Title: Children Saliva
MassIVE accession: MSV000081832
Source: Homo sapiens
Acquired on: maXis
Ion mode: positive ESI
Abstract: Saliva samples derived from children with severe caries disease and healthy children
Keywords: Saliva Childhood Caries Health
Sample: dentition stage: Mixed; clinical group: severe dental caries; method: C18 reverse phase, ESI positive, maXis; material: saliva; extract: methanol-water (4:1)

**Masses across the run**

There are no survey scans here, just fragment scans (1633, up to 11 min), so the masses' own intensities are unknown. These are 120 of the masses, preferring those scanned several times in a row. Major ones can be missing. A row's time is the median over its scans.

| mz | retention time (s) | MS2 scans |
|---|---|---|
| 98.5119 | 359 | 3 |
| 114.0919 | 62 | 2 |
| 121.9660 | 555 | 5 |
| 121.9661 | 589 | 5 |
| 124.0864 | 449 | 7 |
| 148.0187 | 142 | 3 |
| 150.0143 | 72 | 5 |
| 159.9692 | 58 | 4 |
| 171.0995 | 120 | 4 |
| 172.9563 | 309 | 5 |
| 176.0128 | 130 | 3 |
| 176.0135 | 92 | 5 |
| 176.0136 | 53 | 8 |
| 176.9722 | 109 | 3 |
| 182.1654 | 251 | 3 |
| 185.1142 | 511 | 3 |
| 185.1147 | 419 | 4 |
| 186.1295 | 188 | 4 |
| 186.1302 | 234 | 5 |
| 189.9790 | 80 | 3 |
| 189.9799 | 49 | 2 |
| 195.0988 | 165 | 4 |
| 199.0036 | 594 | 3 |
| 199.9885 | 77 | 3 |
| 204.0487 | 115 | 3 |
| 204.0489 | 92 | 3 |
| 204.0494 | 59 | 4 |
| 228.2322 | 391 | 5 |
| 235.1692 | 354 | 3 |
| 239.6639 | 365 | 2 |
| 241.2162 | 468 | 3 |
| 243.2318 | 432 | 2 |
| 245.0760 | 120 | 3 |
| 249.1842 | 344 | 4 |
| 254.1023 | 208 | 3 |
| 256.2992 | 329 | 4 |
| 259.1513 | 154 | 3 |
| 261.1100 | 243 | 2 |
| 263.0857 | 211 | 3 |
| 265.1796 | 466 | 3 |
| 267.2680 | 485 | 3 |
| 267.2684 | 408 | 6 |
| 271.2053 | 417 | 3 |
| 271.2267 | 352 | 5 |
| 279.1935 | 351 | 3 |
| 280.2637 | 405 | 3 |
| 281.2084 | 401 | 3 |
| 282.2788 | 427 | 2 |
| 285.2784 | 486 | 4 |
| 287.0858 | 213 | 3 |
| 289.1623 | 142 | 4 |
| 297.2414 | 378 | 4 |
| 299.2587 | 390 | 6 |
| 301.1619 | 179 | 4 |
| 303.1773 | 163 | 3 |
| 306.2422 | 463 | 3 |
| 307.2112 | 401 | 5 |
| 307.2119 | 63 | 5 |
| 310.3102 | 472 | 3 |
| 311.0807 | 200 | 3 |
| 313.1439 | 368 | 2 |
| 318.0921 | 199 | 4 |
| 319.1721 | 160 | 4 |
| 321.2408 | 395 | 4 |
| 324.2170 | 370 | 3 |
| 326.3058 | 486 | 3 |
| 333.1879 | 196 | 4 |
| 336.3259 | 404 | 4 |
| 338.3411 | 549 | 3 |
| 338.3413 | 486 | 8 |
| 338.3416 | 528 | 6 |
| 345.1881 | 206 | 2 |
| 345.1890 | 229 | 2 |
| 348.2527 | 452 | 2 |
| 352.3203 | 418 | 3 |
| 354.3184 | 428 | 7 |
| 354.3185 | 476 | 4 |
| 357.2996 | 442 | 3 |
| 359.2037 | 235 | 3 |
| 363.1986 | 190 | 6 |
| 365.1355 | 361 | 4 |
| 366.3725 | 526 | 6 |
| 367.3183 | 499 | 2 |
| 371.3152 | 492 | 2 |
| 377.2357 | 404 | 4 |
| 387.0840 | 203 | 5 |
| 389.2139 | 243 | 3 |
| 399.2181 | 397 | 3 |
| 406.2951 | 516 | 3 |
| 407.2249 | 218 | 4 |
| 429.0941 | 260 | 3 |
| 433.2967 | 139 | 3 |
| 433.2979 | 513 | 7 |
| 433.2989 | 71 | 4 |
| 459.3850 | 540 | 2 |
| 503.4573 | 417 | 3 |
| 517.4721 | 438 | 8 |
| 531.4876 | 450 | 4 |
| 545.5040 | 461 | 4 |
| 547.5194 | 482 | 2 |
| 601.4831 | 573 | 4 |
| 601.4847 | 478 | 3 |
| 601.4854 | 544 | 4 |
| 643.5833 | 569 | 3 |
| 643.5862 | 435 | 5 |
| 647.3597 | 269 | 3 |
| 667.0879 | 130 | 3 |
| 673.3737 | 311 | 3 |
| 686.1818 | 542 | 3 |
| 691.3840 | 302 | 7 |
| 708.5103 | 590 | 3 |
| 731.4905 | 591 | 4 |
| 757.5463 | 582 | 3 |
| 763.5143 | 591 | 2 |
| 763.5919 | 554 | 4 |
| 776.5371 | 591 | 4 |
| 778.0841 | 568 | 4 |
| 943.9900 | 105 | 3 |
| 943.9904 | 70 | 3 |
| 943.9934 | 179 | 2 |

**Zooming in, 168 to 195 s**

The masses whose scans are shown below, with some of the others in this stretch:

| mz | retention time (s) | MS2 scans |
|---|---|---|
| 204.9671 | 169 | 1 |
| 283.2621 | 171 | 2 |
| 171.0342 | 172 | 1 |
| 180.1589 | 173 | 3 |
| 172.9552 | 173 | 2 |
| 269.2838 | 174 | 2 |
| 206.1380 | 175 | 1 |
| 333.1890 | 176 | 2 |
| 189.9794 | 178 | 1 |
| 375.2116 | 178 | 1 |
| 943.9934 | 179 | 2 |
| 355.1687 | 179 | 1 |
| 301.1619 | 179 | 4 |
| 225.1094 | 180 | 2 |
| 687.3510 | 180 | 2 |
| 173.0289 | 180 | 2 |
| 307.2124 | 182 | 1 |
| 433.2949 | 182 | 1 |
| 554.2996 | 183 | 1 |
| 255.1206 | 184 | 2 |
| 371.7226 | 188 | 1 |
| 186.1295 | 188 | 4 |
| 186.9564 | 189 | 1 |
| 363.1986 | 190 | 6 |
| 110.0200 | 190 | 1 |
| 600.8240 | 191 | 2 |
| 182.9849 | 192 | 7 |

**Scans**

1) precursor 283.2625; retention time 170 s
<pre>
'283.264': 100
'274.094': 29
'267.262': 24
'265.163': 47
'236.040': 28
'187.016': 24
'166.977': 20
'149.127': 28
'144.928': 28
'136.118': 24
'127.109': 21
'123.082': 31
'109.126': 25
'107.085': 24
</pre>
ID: Best ion formula, uncertain: C18H35O2+. This scan alone may not settle the call. Much of the strong signal is not assigned to this ion.

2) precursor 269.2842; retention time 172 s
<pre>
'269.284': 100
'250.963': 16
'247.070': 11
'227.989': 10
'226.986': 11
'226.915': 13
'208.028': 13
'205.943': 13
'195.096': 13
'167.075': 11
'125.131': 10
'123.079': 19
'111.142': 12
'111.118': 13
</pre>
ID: Best ion formula, uncertain: C18H37O+.

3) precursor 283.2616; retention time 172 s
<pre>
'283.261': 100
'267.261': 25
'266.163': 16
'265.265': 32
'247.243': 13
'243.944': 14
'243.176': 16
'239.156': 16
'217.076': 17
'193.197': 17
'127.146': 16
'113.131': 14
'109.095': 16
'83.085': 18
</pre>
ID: Best ion formula, uncertain: C18H35O2+. This scan alone may not settle the call.

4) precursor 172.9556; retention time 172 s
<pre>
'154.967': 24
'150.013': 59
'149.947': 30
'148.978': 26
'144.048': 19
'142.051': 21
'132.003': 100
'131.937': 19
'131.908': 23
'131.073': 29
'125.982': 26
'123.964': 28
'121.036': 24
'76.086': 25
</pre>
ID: Reads as inorganic or metal-containing ion. This scan alone may not settle the call.

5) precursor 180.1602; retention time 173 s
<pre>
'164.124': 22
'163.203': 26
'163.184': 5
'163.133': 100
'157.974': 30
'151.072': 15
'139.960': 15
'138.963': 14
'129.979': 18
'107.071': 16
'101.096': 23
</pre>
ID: Best ion formula, uncertain: C8H22NO3+.
Peaks: m/z 163.133 C8H19O3+ | m/z 107.071 C4H11O3+ | m/z 101.096 C6H13O+

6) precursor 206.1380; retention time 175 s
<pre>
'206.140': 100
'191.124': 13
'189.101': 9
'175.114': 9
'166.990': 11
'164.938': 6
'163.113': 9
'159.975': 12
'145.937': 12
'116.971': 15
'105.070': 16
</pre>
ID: Best ion formula, uncertain: C9H20NO4+. This scan alone may not settle the call.

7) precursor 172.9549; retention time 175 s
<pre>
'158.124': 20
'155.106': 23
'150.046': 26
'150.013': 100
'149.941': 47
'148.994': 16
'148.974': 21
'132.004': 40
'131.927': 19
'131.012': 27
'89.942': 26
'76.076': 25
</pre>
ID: Reads as inorganic or metal-containing ion. This scan alone may not settle the call.

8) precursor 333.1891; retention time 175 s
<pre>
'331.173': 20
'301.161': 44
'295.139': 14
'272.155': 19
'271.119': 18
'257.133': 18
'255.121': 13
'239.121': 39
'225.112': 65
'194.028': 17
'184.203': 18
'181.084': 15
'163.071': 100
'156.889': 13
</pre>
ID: Tentatively COCN(COC)c1nc(NCO)nc(N(COC)COC)n1 or a related isomer (C12H24N6O5, [M+H]+). This scan alone may not settle the call.
Peaks: m/z 301.161 C11H21N6O4+ | m/z 255.121 C9H15N6O3+ | m/z 225.112 C10H15N3O3+• | m/z 181.084 C6H9N6O+ | m/z 163.071 C5H11N2O4+
Chance of each structure for C12H24N6O5 [M+H]+: 0.19 COCN(COC)c1nc(NCO)nc(N(COC)COC)n1 | 0.12 COCNc1nc(N(CO)COC)nc(N(COC)COC)n1 | 0.04 COCN(C)c1nc(N(CO)COC)nc(N(CO)COC)n1 | 0.65 other

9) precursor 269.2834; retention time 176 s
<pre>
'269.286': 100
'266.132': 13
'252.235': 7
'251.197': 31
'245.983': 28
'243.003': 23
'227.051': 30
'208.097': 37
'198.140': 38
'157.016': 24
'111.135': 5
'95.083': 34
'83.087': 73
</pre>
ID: Best ion formula, uncertain: C18H37O+.

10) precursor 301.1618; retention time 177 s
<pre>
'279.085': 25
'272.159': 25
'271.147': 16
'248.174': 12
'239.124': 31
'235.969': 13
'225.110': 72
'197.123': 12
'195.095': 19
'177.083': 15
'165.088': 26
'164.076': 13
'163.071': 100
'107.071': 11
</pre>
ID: C11H21N6O4+; most likely C11H20N6O4 as [M+H]+. No structure assigned. This scan alone may not settle the call.
Peaks: m/z 272.159 C10H20N6O3+• | m/z 239.124 C9H15N6O2+ | m/z 225.110 C8H13N6O2+ | m/z 197.123 C5H17N4O4+ | m/z 163.071 C5H11N2O4+ | m/z 107.071 C4H11O3+
Chance of each structure for C11H20N6O4 [M+H]+: 0.07 COCNc1nc(NC(C)=O)nc(N(COC)COC)n1 | 0.05 COCNc1nc(N(C)COC)nc(N(C=O)COC)n1 | 0.88 other

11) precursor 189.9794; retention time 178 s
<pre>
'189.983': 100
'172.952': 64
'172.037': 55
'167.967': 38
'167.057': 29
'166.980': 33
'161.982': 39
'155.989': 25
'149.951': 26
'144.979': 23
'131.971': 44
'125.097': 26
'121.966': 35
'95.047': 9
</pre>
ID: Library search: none. Formula: undetermined. Neutral losses: NH3 to 172.952.

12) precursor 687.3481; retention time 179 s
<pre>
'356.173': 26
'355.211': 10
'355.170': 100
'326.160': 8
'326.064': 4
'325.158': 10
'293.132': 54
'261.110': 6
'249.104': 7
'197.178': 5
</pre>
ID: Comes out with scan 8, and the two masses fit one molecule, C12H24N6O5, as [M+H]+ there and [2M+Na]+ here. Tentatively COCN(COC)c1nc(NCO)nc(N(COC)COC)n1 or a related isomer (C12H24N6O5, [2M+Na]+). Another ion of the same compound would help confirm this.

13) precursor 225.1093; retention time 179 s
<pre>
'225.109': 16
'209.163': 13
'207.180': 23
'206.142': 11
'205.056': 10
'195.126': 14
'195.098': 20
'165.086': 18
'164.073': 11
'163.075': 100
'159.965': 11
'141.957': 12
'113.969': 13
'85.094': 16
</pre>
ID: The ion is C10H18NaO4+. This scan alone may not settle the call. Much of the strong signal is not assigned to this ion.

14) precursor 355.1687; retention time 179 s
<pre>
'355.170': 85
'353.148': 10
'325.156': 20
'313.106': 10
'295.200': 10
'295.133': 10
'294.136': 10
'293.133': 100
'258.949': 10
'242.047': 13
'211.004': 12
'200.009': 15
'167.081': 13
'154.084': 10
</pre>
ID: Appears at about the same time as scan 8, and together they fit one molecule, C12H24N6O5, as [M+H]+ there and [M+Na]+ here. The ion is then C12H24N6NaO5+.
Peaks: m/z 355.170 precursor | m/z 293.133 C10H18N6NaO3+ | m/z 167.081 C8H11N2O2+ | m/z 154.084 C6H13NNaO2+

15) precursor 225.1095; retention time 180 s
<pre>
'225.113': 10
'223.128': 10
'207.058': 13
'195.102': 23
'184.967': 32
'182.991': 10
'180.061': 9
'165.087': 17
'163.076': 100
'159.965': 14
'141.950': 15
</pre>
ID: The ion is C10H18NaO4+. This scan alone may not settle the call.

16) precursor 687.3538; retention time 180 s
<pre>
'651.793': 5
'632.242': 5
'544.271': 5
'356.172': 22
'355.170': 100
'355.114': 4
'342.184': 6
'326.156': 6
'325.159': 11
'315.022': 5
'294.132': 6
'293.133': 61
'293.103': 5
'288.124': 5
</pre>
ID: Elutes with scan 8, and together they fit one molecule, C12H24N6O5, as [M+H]+ there and [2M+Na]+ here. So this ion is probably C24H48N12NaO10+.

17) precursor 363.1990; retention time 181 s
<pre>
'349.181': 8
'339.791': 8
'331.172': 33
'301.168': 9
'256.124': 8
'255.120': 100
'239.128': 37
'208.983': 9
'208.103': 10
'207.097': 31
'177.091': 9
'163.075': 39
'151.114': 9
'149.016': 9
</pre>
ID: Best ion formula, uncertain: C13H27N6O6+.
Peaks: m/z 349.181 C12H25N6O6+ | m/z 331.172 C12H23N6O5+ | m/z 255.120 C11H17N3O4+• | m/z 239.128 C11H17N3O3+• | m/z 207.097 C7H15N2O5+
Chance of each structure for C13H26N6O6 [M+H]+: 0.38 COCN(COC)c1nc(N(CO)CO)nc(N(COC)COC)n1 | 0.07 COCN(CO)c1nc(N(COC)COC)nc(N(CO)C(C)O)n1 | 0.05 COC(C)(C)N(c1nc(N(CO)CO)nc(N(CO)CO)n1)C(C)O | 0.50 other

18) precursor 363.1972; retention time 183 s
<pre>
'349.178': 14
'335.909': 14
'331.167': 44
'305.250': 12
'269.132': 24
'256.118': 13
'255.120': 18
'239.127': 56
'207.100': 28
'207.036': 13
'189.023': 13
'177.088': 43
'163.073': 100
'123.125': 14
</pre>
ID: Best ion formula, uncertain: C13H27N6O6+.
Peaks: m/z 255.120 C11H17N3O4+• | m/z 239.127 C11H17N3O3+• | m/z 207.036 C4H7N4O6+ | m/z 177.088 C7H9N6+ | m/z 163.073 C6H7N6+
Chance of each structure for C13H26N6O6 [M+H]+: 0.45 COCN(COC)c1nc(N(CO)CO)nc(N(COC)COC)n1 | 0.05 COCN(CO)c1nc(N(COC)COC)nc(N(CO)C(C)O)n1 | 0.50 other

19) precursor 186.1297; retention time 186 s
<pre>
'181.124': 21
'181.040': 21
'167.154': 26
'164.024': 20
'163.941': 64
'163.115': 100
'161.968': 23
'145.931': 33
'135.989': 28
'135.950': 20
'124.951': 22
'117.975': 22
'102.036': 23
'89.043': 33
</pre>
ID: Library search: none. Formula: undetermined.

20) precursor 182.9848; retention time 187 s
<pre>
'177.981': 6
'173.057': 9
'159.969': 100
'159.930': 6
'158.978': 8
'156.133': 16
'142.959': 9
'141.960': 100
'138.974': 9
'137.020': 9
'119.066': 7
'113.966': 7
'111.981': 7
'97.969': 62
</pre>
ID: Reads as inorganic or metal-containing ion.

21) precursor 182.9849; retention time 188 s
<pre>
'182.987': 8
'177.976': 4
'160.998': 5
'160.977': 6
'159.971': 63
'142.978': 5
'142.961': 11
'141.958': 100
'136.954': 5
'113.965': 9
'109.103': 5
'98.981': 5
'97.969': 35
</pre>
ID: Reads as inorganic or metal-containing ion.

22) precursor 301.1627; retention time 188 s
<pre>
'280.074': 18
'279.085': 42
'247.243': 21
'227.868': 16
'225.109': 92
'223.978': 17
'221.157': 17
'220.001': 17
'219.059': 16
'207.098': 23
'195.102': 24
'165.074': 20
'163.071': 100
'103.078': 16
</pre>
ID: Best ion formula, uncertain: C11H21N6O4+. This scan alone may not settle the call.

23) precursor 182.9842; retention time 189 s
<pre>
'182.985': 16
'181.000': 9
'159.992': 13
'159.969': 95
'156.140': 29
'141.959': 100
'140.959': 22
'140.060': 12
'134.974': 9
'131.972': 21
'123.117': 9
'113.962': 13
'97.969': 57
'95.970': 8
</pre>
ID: Reads as inorganic or metal-containing ion.

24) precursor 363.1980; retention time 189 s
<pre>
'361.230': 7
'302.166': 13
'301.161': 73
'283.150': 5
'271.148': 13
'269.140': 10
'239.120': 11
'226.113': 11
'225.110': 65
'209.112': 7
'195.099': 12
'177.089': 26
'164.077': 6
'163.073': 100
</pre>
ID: C13H27N6O6+; most likely C13H26N6O6 as [M+H]+. No structure assigned.
Peaks: m/z 301.161 C11H21N6O4+ | m/z 283.150 C11H19N6O3+ | m/z 225.110 C10H15N3O3+• | m/z 209.112 C7H17N2O5+ | m/z 195.099 C7H11N6O+ | m/z 177.089 C7H9N6+ | m/z 163.073 C6H7N6+
Chance of each structure for C13H26N6O6 [M+H]+: 0.51 COCN(CO)c1nc(N(CO)COC)nc(N(COC)COC)n1 | 0.08 COCN(COC)c1nc(N(CO)CO)nc(N(COC)COC)n1 | 0.41 other

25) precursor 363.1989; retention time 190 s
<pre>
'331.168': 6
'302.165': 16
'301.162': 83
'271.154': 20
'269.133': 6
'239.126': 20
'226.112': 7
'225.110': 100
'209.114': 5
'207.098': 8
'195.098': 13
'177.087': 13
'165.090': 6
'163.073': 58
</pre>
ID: [M+H]+ of C13H26N6O6; best candidate, uncertain: COCN(CO)c1nc(N(CO)COC)nc(N(COC)COC)n1.
Peaks: m/z 301.162 C11H21N6O4+ | m/z 271.154 C12H21N3O4+• | m/z 239.126 C11H17N3O3+• | m/z 225.110 C10H15N3O3+• | m/z 209.114 C7H17N2O5+ | m/z 207.098 C7H15N2O5+ | m/z 177.087 C6H13N2O4+ | m/z 163.073 C6H7N6+
Chance of each structure for C13H26N6O6 [M+H]+: 0.51 COCN(CO)c1nc(N(CO)COC)nc(N(COC)COC)n1 | 0.08 COCN(COC)c1nc(N(CO)CO)nc(N(COC)COC)n1 | 0.41 other

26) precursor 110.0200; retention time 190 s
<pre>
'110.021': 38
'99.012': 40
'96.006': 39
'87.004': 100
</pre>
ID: Reads as inorganic or metal-containing ion. This scan alone may not settle the call.

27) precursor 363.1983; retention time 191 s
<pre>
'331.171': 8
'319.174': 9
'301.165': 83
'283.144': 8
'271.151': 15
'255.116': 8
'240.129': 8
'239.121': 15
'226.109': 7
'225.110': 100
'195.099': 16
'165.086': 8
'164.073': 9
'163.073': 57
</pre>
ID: [M+H]+ of C13H26N6O6; best candidate, uncertain: COCN(CO)c1nc(N(CO)COC)nc(N(COC)COC)n1.
Peaks: m/z 331.171 C12H23N6O5+ | m/z 271.151 C10H19N6O3+ | m/z 240.129 C6H18N5O5+ | m/z 225.110 C10H15N3O3+• | m/z 195.099 C7H11N6O+ | m/z 165.086 C5H13N2O4+ | m/z 163.073 C6H7N6+
Chance of each structure for C13H26N6O6 [M+H]+: 0.50 COCN(CO)c1nc(N(CO)COC)nc(N(COC)COC)n1 | 0.08 COCN(COC)c1nc(N(CO)CO)nc(N(COC)COC)n1 | 0.42 other

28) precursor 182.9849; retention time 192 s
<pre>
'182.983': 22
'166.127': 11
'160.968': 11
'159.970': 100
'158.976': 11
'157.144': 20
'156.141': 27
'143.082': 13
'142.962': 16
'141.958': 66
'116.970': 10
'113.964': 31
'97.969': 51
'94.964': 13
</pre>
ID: Reads as inorganic or metal-containing ion.

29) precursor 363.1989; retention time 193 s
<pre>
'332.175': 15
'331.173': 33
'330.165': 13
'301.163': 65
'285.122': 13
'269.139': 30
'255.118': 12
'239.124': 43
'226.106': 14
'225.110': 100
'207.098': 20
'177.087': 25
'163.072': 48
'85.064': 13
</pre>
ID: Best ion formula, uncertain: C13H27N6O6+.
Peaks: m/z 331.173 C12H23N6O5+ | m/z 330.165 C12H22N6O5+• | m/z 239.124 C8H19N2O6+ | m/z 226.106 C9H14N4O3+• | m/z 225.110 C7H17N2O6+ | m/z 207.098 C7H15N2O5+ | m/z 177.087 C6H13N2O4+ | m/z 85.064 C5H9O+
Chance of each structure for C13H26N6O6 [M+H]+: 0.31 COCN(COC)c1nc(N(CO)CO)nc(N(COC)COC)n1 | 0.10 COCN(CO)c1nc(N(COC)COC)nc(N(CO)C(C)O)n1 | 0.06 COCN(CO)c1nc(N(CO)COC)nc(N(COC)COC)n1 | 0.05 COC(C)(C)N(c1nc(N(CO)CO)nc(N(CO)CO)n1)C(C)O | 0.48 other

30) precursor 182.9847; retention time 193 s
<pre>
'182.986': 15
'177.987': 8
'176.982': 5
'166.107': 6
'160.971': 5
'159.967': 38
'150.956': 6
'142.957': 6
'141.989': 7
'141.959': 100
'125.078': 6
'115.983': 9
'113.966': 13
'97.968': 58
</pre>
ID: Reads as inorganic or metal-containing ion.

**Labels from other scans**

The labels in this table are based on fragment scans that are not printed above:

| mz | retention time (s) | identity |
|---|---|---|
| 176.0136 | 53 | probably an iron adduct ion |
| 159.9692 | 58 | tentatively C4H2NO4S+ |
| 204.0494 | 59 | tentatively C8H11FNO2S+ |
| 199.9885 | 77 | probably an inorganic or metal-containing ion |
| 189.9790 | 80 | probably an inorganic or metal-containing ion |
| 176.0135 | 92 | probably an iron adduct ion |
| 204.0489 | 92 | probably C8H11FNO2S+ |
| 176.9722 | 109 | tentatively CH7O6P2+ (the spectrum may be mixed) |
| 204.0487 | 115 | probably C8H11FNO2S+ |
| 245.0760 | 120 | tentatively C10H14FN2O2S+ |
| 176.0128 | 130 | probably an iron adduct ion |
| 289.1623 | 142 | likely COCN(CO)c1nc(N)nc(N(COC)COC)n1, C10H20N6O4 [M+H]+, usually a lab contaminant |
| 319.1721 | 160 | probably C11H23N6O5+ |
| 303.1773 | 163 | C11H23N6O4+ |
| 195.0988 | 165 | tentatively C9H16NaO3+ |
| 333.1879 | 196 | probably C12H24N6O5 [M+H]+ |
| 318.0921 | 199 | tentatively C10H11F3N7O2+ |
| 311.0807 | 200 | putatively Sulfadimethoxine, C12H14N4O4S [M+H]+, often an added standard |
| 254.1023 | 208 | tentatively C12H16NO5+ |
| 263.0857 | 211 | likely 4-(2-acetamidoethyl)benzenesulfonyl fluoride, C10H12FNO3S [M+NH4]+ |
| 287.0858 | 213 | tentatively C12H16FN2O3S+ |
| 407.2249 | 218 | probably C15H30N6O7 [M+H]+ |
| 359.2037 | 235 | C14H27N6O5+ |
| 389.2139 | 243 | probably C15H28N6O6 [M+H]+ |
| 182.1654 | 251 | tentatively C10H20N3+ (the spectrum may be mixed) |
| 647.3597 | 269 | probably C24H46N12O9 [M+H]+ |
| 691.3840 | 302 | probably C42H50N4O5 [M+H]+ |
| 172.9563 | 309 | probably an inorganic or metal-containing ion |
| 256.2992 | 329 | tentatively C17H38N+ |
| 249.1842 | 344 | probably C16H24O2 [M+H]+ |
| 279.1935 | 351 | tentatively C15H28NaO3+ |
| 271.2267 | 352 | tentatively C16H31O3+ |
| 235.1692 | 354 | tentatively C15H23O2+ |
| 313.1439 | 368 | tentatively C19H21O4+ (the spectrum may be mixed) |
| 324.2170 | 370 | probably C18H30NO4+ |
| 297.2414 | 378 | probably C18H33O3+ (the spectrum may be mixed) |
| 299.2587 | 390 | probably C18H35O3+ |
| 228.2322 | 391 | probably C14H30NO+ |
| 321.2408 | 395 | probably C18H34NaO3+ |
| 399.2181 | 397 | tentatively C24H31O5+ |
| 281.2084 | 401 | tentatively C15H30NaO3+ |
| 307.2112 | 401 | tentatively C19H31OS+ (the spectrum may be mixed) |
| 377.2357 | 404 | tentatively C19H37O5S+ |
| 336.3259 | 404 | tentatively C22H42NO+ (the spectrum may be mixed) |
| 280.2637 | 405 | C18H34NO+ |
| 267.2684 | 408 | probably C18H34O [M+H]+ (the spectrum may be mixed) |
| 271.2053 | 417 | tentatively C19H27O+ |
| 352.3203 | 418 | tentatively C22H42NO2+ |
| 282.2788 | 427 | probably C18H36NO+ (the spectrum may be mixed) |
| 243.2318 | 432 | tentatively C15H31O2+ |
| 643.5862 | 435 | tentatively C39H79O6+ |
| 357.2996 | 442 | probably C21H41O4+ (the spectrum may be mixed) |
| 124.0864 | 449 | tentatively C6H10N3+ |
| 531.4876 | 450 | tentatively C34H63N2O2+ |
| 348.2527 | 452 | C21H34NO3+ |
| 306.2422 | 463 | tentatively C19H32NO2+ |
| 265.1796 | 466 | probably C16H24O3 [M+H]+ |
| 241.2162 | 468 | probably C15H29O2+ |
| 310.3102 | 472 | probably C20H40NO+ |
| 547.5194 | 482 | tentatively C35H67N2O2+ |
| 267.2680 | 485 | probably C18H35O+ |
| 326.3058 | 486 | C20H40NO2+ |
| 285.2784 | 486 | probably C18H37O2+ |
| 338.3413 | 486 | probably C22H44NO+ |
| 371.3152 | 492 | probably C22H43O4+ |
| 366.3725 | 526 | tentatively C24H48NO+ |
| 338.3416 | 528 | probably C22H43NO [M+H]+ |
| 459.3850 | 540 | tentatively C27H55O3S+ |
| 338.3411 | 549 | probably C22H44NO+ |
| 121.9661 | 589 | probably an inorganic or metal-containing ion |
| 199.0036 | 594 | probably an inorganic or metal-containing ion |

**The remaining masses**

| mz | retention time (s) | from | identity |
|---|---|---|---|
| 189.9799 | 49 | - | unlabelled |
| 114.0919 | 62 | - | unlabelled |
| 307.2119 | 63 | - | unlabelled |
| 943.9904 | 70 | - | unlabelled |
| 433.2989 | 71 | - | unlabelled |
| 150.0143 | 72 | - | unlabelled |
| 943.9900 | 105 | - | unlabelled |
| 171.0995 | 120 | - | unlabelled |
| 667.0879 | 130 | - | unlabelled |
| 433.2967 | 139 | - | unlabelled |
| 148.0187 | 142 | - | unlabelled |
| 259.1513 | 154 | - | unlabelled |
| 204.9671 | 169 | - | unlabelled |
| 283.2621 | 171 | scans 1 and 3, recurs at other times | tentatively C18H35O2+ (the spectrum may be mixed) (perhaps background, or a peak's tail) |
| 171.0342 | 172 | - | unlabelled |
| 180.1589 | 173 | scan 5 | tentatively C8H22NO3+ |
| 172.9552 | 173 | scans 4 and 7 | probably an inorganic or metal-containing ion |
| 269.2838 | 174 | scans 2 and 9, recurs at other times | tentatively C18H37O+ (perhaps background, or a peak's tail) |
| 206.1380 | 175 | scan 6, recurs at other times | tentatively C9H20NO4+ (perhaps background, or a peak's tail) |
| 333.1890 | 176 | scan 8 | tentatively COCN(COC)c1nc(NCO)nc(N(COC)COC)n1 or an isomer, C12H24N6O5 [M+H]+, usually a lab contaminant |
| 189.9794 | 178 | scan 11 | unlabelled |
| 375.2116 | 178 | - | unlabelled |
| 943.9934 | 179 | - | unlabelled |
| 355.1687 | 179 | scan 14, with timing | probably [M+Na]+ of the molecule that gives 333.1890 (tentatively COCN(COC)c1nc(NCO)nc(N(COC)COC)n1 or an isomer), usually a lab contaminant |
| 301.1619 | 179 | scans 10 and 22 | probably C11H20N6O4 [M+H]+ |
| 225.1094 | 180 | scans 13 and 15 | probably C10H18NaO4+ (the spectrum may be mixed) |
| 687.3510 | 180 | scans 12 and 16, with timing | probably [2M+Na]+ of the molecule that gives 333.1890 (tentatively COCN(COC)c1nc(NCO)nc(N(COC)COC)n1 or an isomer), usually a lab contaminant |
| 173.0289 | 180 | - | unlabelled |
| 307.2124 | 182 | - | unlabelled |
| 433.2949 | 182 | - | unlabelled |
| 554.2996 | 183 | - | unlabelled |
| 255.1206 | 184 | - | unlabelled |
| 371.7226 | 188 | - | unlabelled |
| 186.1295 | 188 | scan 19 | unlabelled |
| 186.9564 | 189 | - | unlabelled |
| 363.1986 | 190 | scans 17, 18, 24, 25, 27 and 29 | tentatively COCN(CO)c1nc(N(CO)COC)nc(N(COC)COC)n1, C13H26N6O6 [M+H]+, usually a lab contaminant |
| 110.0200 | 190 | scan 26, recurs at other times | probably an inorganic or metal-containing ion (perhaps background, or a peak's tail) |
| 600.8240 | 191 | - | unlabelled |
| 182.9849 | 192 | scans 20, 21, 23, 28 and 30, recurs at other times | probably an inorganic or metal-containing ion (perhaps background, or a peak's tail) |
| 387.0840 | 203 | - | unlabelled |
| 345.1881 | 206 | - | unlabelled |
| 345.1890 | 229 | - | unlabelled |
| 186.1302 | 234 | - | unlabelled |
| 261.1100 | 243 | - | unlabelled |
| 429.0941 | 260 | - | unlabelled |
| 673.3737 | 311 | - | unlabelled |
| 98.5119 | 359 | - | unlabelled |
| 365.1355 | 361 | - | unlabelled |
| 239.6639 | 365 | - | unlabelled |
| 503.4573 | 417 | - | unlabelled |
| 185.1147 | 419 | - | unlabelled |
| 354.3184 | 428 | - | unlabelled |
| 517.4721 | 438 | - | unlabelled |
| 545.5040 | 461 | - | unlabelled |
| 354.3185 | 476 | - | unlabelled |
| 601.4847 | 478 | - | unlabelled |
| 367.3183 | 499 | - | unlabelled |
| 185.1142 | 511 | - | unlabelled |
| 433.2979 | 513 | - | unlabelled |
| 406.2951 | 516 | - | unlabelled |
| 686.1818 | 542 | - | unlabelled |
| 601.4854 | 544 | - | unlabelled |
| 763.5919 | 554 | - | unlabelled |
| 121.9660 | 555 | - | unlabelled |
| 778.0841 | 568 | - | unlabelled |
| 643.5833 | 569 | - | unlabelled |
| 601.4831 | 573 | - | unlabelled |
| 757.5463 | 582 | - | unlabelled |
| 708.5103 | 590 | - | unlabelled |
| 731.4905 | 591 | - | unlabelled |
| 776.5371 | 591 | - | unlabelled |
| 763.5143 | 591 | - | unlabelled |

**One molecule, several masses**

- At 176 s, 3 masses probably come from one molecule, tentatively COCN(COC)c1nc(NCO)nc(N(COC)COC)n1 or an isomer (C12H24N6O5), usually a lab contaminant: 333.1890 [M+H]+, 355.1687 [M+Na]+ and 687.3510 [2M+Na]+.